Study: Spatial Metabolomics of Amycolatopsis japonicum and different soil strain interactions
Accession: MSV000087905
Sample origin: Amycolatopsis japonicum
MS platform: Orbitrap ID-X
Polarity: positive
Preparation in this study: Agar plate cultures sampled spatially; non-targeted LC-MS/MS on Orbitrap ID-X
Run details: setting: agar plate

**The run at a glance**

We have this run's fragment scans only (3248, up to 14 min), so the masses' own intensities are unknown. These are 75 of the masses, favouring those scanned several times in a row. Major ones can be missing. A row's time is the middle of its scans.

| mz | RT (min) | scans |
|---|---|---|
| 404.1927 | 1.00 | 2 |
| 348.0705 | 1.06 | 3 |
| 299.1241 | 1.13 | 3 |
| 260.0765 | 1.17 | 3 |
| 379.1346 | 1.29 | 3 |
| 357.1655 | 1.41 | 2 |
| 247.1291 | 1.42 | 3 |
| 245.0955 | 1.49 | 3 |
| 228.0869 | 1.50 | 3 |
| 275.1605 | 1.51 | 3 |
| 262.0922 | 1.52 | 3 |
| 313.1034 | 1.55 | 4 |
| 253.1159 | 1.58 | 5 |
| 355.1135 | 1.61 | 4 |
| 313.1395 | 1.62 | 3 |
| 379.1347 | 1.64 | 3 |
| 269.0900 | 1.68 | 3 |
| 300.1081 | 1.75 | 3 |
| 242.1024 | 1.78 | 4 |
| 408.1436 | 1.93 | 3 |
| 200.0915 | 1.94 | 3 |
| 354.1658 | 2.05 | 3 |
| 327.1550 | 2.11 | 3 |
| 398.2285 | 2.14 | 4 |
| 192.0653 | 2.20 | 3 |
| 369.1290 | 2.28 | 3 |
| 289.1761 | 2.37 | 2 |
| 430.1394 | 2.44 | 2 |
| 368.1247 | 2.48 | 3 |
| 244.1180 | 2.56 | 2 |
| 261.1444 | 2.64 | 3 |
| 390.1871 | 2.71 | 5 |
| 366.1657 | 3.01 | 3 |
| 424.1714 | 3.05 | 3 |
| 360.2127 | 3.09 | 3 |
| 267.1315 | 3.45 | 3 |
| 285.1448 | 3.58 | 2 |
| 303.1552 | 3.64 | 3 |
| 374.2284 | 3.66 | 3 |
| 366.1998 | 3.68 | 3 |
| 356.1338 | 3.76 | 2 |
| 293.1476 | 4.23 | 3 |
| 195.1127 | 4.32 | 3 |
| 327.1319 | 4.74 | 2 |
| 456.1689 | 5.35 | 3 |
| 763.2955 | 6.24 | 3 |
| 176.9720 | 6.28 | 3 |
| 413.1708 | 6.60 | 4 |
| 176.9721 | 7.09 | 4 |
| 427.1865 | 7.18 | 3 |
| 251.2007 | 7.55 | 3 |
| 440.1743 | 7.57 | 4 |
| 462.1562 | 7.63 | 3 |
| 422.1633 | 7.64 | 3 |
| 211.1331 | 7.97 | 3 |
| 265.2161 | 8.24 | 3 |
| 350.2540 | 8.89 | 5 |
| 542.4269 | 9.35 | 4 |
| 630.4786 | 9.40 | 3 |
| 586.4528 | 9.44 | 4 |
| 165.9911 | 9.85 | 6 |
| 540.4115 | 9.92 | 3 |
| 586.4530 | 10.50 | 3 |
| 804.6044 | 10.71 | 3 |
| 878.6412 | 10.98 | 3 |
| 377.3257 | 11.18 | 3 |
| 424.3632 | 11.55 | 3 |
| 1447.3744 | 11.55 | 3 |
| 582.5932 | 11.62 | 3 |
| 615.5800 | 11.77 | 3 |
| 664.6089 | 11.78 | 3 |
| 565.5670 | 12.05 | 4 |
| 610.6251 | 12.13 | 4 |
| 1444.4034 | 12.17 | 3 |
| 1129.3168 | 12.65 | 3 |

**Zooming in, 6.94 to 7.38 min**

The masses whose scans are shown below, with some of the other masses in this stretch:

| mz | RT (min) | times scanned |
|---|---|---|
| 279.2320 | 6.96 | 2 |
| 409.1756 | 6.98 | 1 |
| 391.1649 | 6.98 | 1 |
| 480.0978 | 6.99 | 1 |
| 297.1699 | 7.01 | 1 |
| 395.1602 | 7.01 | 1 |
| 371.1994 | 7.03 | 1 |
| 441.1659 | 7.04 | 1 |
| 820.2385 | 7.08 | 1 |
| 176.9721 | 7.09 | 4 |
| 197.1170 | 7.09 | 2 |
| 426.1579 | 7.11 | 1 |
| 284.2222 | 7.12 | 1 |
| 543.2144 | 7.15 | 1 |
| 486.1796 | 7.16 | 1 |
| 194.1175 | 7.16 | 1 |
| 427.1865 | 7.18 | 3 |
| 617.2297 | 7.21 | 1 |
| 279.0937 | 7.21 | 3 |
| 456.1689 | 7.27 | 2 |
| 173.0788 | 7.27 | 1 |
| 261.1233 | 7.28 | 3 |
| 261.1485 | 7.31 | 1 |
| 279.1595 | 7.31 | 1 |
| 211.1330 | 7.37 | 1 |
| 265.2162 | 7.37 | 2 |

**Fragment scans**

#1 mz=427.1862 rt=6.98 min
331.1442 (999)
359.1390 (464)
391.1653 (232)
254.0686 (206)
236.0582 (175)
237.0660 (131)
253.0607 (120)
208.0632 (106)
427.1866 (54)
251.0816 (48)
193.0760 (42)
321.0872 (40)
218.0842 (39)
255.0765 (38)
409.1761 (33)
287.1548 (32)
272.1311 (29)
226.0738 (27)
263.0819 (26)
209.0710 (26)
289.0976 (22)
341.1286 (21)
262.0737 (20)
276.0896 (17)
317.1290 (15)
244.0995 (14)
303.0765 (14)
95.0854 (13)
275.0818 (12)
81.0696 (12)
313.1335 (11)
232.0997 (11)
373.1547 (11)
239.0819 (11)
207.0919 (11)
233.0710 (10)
C23H27N2O6+; most likely C23H26N2O6 as [M+H]+. No structure assigned. Class: Diazanaphthalenes.
Assigned peaks:
  m/z 427.1866 C23H27N2O6+ precursor
  m/z 391.1653 C23H23N2O4+ loss of 2 H2O
  m/z 359.1390 C22H19N2O3+
  m/z 331.1442 C21H19N2O2+
  m/z 254.0686 C14H10N2O3+•
  m/z 253.0607 C14H9N2O3+
  m/z 251.0816 C15H11N2O2+
  m/z 237.0660 C14H9N2O2+
  m/z 236.0582 C14H8N2O2+•
  m/z 208.0632 C13H8N2O+•
  m/z 193.0760 C13H9N2+

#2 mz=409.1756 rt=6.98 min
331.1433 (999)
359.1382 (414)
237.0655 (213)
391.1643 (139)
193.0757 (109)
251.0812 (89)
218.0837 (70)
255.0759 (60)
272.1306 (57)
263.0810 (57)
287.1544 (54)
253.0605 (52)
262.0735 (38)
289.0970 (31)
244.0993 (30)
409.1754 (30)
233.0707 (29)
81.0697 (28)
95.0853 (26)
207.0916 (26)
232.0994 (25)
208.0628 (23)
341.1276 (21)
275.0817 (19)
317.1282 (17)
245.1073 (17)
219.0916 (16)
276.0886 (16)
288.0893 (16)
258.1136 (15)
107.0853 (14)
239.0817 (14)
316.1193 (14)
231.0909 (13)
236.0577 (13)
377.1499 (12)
C23H25N2O5+; most likely C23H24N2O5 as [M+H]+. No structure assigned. Class: Diazanaphthalenes.
Assigned peaks:
  m/z 409.1754 C23H25N2O5+ precursor
  m/z 391.1643 C23H23N2O4+ loss of H2O
  m/z 359.1382 C22H19N2O3+
  m/z 331.1433 C21H19N2O2+ loss of C2H6O3
  m/z 287.1544 C20H19N2+
  m/z 263.0810 C16H11N2O2+
  m/z 255.0759 C14H11N2O3+
  m/z 253.0605 C14H9N2O3+
  m/z 251.0812 C15H11N2O2+
  m/z 237.0655 C14H9N2O2+
  m/z 193.0757 C13H9N2+
Ranked candidates for C23H24N2O5 [M+H]+:
  COC(=O)C(CCC=C(C)C)C(O)c1cccc2nc3c(C(=O)O)cccc3nc12 (in silico) (0.11)
  other (0.89)

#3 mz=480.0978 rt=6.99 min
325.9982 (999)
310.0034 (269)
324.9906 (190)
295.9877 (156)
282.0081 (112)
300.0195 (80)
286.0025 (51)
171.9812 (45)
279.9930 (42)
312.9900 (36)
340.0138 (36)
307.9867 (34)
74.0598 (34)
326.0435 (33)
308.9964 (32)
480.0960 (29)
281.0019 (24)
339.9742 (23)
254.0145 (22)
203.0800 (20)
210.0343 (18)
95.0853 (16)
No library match. Formula: undetermined.

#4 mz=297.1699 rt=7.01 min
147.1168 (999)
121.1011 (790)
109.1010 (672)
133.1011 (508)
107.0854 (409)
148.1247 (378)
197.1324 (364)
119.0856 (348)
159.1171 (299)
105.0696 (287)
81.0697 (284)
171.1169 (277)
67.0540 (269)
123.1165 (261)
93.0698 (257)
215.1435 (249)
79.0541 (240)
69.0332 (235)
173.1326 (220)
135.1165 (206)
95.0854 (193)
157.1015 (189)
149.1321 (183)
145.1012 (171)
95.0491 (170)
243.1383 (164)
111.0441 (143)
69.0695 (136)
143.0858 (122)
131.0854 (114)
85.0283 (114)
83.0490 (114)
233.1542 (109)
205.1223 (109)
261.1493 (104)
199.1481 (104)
The ion is C16H25O5+.
Assigned peaks:
  m/z 243.1383 C16H19O2+ loss of 3 H2O
  m/z 233.1542 C15H21O2+ loss of CH2O2 + H2O
  m/z 215.1435 C15H19O+
  m/z 205.1223 C13H17O2+ loss of C3H8O3
  m/z 199.1481 C15H19+
  m/z 197.1324 C15H17+
  m/z 173.1326 C13H17+
  m/z 171.1169 C13H15+
  m/z 159.1171 C12H15+
  m/z 157.1015 C12H13+
  m/z 149.1321 C11H17+
  m/z 148.1247 C11H16+•
  m/z 147.1168 C11H15+
  m/z 145.1012 C11H13+
  m/z 143.0858 C11H11+
  m/z 135.1165 C10H15+
  m/z 133.1011 C10H13+
  m/z 131.0854 C10H11+
  m/z 123.1165 C9H15+
  m/z 121.1011 C9H13+
  m/z 119.0856 C9H11+
  m/z 111.0441 C6H7O2+
  m/z 109.1010 C8H13+
  m/z 107.0854 C8H11+
  m/z 105.0696 C8H9+
  m/z 95.0854 C7H11+
  m/z 95.0491 C6H7O+
  m/z 93.0698 C7H9+
  m/z 85.0283 C4H5O2+
  m/z 83.0490 C5H7O+
  m/z 81.0697 C6H9+
  m/z 79.0541 C6H7+
  m/z 69.0695 C5H9+
  m/z 69.0332 C4H5O+
  m/z 67.0540 C5H7+

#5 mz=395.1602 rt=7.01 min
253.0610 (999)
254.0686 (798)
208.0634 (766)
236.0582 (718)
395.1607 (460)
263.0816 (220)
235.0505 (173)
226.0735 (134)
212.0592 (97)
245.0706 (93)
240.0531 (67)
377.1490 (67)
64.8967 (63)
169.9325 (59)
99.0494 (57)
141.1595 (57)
Ion formula probably C22H23N2O5+.
Assigned peaks:
  m/z 395.1607 C22H23N2O5+ precursor
  m/z 377.1490 C22H21N2O4+ loss of H2O
  m/z 263.0816 C16H11N2O2+
  m/z 254.0686 C14H10N2O3+•
  m/z 253.0610 C14H9N2O3+
  m/z 245.0706 C16H9N2O+
  m/z 236.0582 C14H8N2O2+•
  m/z 226.0735 C13H10N2O2+•
  m/z 208.0634 C13H8N2O+•
Ranked candidates for C22H22N2O5 [M+H]+:
  CC(C)=CCCC(C(=O)O)C(O)c1cccc2nc3c(C(=O)O)cccc3nc12 (in silico) (0.10)
  other (0.90)

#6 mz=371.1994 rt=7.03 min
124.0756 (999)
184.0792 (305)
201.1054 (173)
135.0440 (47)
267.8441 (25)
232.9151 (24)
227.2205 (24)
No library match. Tentative formulas, best first: C18H31N2O4S+, score 0.55. The first would be C18H30N2O4S as [M+H]+. Assuming C18H31N2O4S+: assigned product ions: 201.1054 C9H17N2OS+, 184.0792 C9H14NOS+, 135.0440 C8H7O2+, 124.0756 C7H10NO+.

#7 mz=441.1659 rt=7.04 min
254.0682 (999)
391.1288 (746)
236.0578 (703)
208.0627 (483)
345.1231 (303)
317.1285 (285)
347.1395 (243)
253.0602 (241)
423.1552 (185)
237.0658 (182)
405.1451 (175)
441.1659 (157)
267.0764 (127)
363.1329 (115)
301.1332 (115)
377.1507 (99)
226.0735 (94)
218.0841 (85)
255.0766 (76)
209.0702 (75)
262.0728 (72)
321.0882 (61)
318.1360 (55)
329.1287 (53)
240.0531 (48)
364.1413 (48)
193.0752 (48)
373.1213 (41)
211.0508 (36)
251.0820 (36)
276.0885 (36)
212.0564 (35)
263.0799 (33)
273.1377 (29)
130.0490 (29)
C23H25N2O7+; most likely C23H24N2O7 as [M+H]+. No structure assigned. Class: Diazanaphthalenes.
Assigned peaks:
  m/z 441.1659 C23H25N2O7+ precursor
  m/z 423.1552 C23H23N2O6+ loss of H2O
  m/z 405.1451 C23H21N2O5+ loss of 2 H2O
  m/z 391.1288 C22H19N2O5+
  m/z 363.1329 C21H19N2O4+ loss of C2H6O3
  m/z 347.1395 C21H19N2O3+ loss of C2H6O4
  m/z 345.1231 C21H17N2O3+
  m/z 329.1287 C21H17N2O2+
  m/z 317.1285 C20H17N2O2+
  m/z 301.1332 C20H17N2O+
  m/z 267.0764 C15H11N2O3+
  m/z 255.0766 C14H11N2O3+
  m/z 254.0682 C14H10N2O3+•
  m/z 253.0602 C14H9N2O3+
  m/z 237.0658 C14H9N2O2+
  m/z 236.0578 C14H8N2O2+•
  m/z 209.0702 C13H9N2O+
  m/z 208.0627 C13H8N2O+•
  m/z 193.0752 C13H9N2+

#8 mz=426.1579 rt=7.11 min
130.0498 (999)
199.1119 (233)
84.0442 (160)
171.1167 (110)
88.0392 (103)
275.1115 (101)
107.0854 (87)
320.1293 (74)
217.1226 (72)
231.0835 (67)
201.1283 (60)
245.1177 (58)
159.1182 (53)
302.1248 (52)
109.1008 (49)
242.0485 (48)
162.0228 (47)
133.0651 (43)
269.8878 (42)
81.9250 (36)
C20H28NO7S+; most likely C20H27NO7S as [M+H]+. No structure assigned. Class: Carboxylic acids and derivatives.
Assigned peaks:
  m/z 275.1115 C12H19O7+
  m/z 245.1177 C15H17O3+
  m/z 242.0485 C10H12NO4S+
  m/z 231.0835 C14H15OS+
  m/z 217.1226 C14H17O2+
  m/z 199.1119 C14H15O+
  m/z 171.1167 C13H15+
  m/z 133.0651 C9H9O+
  m/z 130.0498 C5H8NO3+
  m/z 109.1008 C8H13+
  m/z 107.0854 C8H11+
  m/z 88.0392 C3H6NO2+
  m/z 84.0442 C4H6NO+

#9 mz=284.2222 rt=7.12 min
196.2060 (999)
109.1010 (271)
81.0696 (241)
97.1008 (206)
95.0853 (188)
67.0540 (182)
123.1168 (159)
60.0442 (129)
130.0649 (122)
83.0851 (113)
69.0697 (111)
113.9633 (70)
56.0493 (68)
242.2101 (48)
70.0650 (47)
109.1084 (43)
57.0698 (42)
C16H30NO3+; most likely C16H29NO3 as [M+H]+. No structure assigned. Class: Carboxylic acids and derivatives.
Assigned peaks:
  m/z 196.2060 C13H26N+ loss of C3H4O3
  m/z 130.0649 C9H8N+
  m/z 123.1168 C9H15+
  m/z 109.1010 C8H13+
  m/z 97.1008 C7H13+
  m/z 95.0853 C7H11+
  m/z 83.0851 C6H11+
  m/z 81.0696 C6H9+
  m/z 70.0650 C4H8N+
  m/z 69.0697 C5H9+
  m/z 67.0540 C5H7+
  m/z 60.0442 C2H6NO+
  m/z 57.0698 C4H9+
  m/z 56.0493 C3H6N+
Ranked candidates for C16H29NO3 [M+H]+:
  CCCCC=CCCCCCCC(NC(C)=O)C(=O)O (in silico) (0.14)
  other (0.86)

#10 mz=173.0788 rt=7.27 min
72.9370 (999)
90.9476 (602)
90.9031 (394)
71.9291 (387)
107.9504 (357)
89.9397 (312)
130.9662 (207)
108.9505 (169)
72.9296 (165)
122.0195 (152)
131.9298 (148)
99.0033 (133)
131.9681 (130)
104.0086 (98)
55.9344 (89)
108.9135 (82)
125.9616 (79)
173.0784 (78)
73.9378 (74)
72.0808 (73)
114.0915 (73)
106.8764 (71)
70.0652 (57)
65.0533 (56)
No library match. Formula: undetermined. Low-mass fragments fit 70.0652 C4H8N+.

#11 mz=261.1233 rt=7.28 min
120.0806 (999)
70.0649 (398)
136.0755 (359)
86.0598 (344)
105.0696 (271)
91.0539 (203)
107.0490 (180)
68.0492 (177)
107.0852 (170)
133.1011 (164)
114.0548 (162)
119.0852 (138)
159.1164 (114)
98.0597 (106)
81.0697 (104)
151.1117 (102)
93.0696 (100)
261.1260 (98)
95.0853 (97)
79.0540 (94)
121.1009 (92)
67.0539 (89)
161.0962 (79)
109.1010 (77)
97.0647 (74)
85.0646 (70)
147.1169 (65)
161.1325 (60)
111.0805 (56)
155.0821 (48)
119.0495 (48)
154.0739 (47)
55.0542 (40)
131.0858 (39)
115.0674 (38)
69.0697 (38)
C14H17N2O3+; most likely C14H16N2O3 as [M+H]+. No structure assigned. Class: Carboxylic acids and derivatives.
Assigned peaks:
  m/z 261.1260 C14H17N2O3+ precursor
  m/z 161.1325 C12H17+ loss of C2N2O3
  m/z 161.0962 C11H13O+
  m/z 159.1164 C12H15+
  m/z 155.0821 C7H11N2O2+
  m/z 151.1117 C10H15O+
  m/z 147.1169 C11H15+
  m/z 136.0755 C8H10NO+
  m/z 133.1011 C10H13+
  m/z 121.1009 C9H13+
  m/z 120.0806 C8H10N+
  m/z 119.0852 C9H11+
  m/z 119.0495 C8H7O+
  m/z 114.0548 C5H8NO2+
  m/z 111.0805 C7H11O+
  m/z 109.1010 C8H13+
  m/z 107.0852 C8H11+
  m/z 107.0490 C7H7O+
  m/z 105.0696 C8H9+
  m/z 98.0597 C5H8NO+
  m/z 97.0647 C6H9O+
  m/z 95.0853 C7H11+
  m/z 93.0696 C7H9+
  m/z 91.0539 C7H7+
  m/z 86.0598 C4H8NO+
  m/z 85.0646 C5H9O+
  m/z 81.0697 C6H9+
  m/z 79.0540 C6H7+
  m/z 70.0649 C4H8N+
  m/z 68.0492 C4H6N+
  m/z 67.0539 C5H7+
  m/z 55.0542 C4H7+

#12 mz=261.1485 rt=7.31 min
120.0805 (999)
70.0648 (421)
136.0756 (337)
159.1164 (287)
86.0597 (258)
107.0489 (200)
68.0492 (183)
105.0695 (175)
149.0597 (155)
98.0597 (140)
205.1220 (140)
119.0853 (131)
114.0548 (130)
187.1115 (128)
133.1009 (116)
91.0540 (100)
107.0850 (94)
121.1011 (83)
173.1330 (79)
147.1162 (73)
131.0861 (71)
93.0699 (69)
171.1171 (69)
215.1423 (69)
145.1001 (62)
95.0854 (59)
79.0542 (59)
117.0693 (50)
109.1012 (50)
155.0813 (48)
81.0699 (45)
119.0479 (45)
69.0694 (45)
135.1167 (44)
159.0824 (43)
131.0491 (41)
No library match. Formula: undetermined. Low-mass fragments fit 171.1171 C13H15+, 159.1164 C12H15+, 147.1162 C11H15+, 133.1009 C10H13+, 121.1011 C9H13+, 119.0853 C9H11+, 117.0693 C9H9+, 109.1012 C8H13+, 107.0850 C8H11+, 107.0489 C7H7O+, 105.0695 C8H9+, 98.0597 C5H8NO+, 95.0854 C7H11+, 93.0699 C7H9+, 91.0540 C7H7+, 86.0597 C4H8NO+, 79.0542 C6H7+, 70.0648 C4H8N+, 68.0492 C4H6N+.

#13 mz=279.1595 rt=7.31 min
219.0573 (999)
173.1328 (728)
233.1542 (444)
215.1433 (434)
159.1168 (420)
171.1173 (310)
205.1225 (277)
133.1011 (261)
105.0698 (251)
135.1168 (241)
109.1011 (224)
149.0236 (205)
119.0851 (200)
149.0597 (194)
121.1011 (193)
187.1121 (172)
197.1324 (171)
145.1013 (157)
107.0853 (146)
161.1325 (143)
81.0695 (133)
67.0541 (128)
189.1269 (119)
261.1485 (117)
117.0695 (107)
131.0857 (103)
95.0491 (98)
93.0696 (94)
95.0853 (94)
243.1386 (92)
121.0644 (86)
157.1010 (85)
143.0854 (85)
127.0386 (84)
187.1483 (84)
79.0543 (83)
C16H23O4+; most likely C16H22O4 as [M+H]+. No structure assigned.
Assigned peaks:
  m/z 261.1485 C16H21O3+ loss of H2O
  m/z 233.1542 C15H21O2+ loss of CH2O2
  m/z 215.1433 C15H19O+ loss of CH2O2 + H2O
  m/z 205.1225 C13H17O2+ loss of C3H6O2
  m/z 197.1324 C15H17+
  m/z 189.1269 C13H17O+ loss of C3H6O3
  m/z 187.1483 C14H19+ loss of C2H4O4
  m/z 187.1121 C13H15O+ loss of C3H8O3
  m/z 173.1328 C13H17+
  m/z 171.1173 C13H15+
  m/z 161.1325 C12H17+
  m/z 159.1168 C12H15+
  m/z 157.1010 C12H13+
  m/z 149.0597 C9H9O2+
  m/z 149.0236 C8H5O3+
  m/z 145.1013 C11H13+
  m/z 143.0854 C11H11+
  m/z 135.1168 C10H15+
  m/z 133.1011 C10H13+
  m/z 131.0857 C10H11+
  m/z 127.0386 C6H7O3+
  m/z 121.1011 C9H13+
  m/z 121.0644 C8H9O+
  m/z 119.0851 C9H11+
  m/z 117.0695 C9H9+
  m/z 109.1011 C8H13+
  m/z 107.0853 C8H11+
  m/z 105.0698 C8H9+
  m/z 95.0853 C7H11+
  m/z 95.0491 C6H7O+
  m/z 93.0696 C7H9+
  m/z 81.0695 C6H9+
  m/z 79.0543 C6H7+
  m/z 67.0541 C5H7+

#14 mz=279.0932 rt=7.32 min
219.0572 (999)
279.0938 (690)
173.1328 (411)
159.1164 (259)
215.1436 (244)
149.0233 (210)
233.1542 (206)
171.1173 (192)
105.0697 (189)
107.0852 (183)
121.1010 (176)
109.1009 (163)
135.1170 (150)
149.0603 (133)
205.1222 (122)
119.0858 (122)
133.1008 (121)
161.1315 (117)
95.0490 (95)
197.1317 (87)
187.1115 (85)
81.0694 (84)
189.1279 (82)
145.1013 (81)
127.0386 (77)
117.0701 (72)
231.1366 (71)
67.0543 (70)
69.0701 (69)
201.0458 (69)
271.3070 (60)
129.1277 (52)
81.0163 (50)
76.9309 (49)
Ion formula probably C18H16OP+. A better scan would help confirm this. Much of the strong signal is not assigned to this ion.

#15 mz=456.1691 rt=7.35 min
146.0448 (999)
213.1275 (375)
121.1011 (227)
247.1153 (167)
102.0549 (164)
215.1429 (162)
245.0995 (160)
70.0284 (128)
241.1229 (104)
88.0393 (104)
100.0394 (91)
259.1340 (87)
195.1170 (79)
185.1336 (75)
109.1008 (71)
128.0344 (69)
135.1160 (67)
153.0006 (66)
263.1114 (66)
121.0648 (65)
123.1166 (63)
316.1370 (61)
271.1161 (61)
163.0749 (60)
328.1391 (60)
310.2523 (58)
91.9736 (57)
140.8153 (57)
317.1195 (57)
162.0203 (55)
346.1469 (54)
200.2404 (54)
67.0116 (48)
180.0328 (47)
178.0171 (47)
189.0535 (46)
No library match. Formula: undetermined. Low-mass fragments fit 146.0448 C5H8NO4+, 128.0344 C5H6NO3+, 123.1166 C9H15+, 121.1011 C9H13+, 121.0648 C8H9O+, 109.1008 C8H13+, 102.0549 C4H8NO2+, 100.0394 C4H6NO2+, 88.0393 C3H6NO2+, 70.0284 C3H4NO+.

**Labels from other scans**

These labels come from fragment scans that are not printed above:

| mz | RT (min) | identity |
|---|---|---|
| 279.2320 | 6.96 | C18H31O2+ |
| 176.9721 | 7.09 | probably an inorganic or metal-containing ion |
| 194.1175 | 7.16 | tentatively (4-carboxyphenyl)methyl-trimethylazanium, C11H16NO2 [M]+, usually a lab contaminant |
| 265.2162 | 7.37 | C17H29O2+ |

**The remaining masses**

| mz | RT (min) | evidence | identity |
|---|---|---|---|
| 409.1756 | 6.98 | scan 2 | probably C23H24N2O5 [M+H]+ |
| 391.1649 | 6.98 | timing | probably [M+H-H2O]+ of the molecule that gives 409.1756 (C23H24N2O5) |
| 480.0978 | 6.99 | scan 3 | no label |
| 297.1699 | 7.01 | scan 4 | C16H25O5+ |
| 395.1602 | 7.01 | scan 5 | tentatively C22H23N2O5+ |
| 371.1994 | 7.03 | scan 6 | no label |
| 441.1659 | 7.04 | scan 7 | probably C23H24N2O7 [M+H]+ |
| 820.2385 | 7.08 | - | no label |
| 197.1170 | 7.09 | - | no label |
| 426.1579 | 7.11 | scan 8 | probably C20H27NO7S [M+H]+ |
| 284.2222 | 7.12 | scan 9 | probably C16H29NO3 [M+H]+ |
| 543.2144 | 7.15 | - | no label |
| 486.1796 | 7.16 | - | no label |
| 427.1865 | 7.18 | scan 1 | probably C23H26N2O6 [M+H]+ |
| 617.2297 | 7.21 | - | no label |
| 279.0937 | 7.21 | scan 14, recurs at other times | tentatively C18H16OP+ (the spectrum may be mixed) (perhaps background, or a peak's tail) |
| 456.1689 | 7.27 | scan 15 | no label |
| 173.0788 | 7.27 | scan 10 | no label |
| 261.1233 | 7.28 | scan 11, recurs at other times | probably C14H16N2O3 [M+H]+ (perhaps background, or a peak's tail) |
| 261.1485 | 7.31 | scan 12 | no label |
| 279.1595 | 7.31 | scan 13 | probably C16H22O4 [M+H]+ |
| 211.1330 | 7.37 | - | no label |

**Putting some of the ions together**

- At 6.98 min, 2 masses probably come from one molecule, C23H24N2O5: 409.1756 [M+H]+ and 391.1649 [M+H-H2O]+.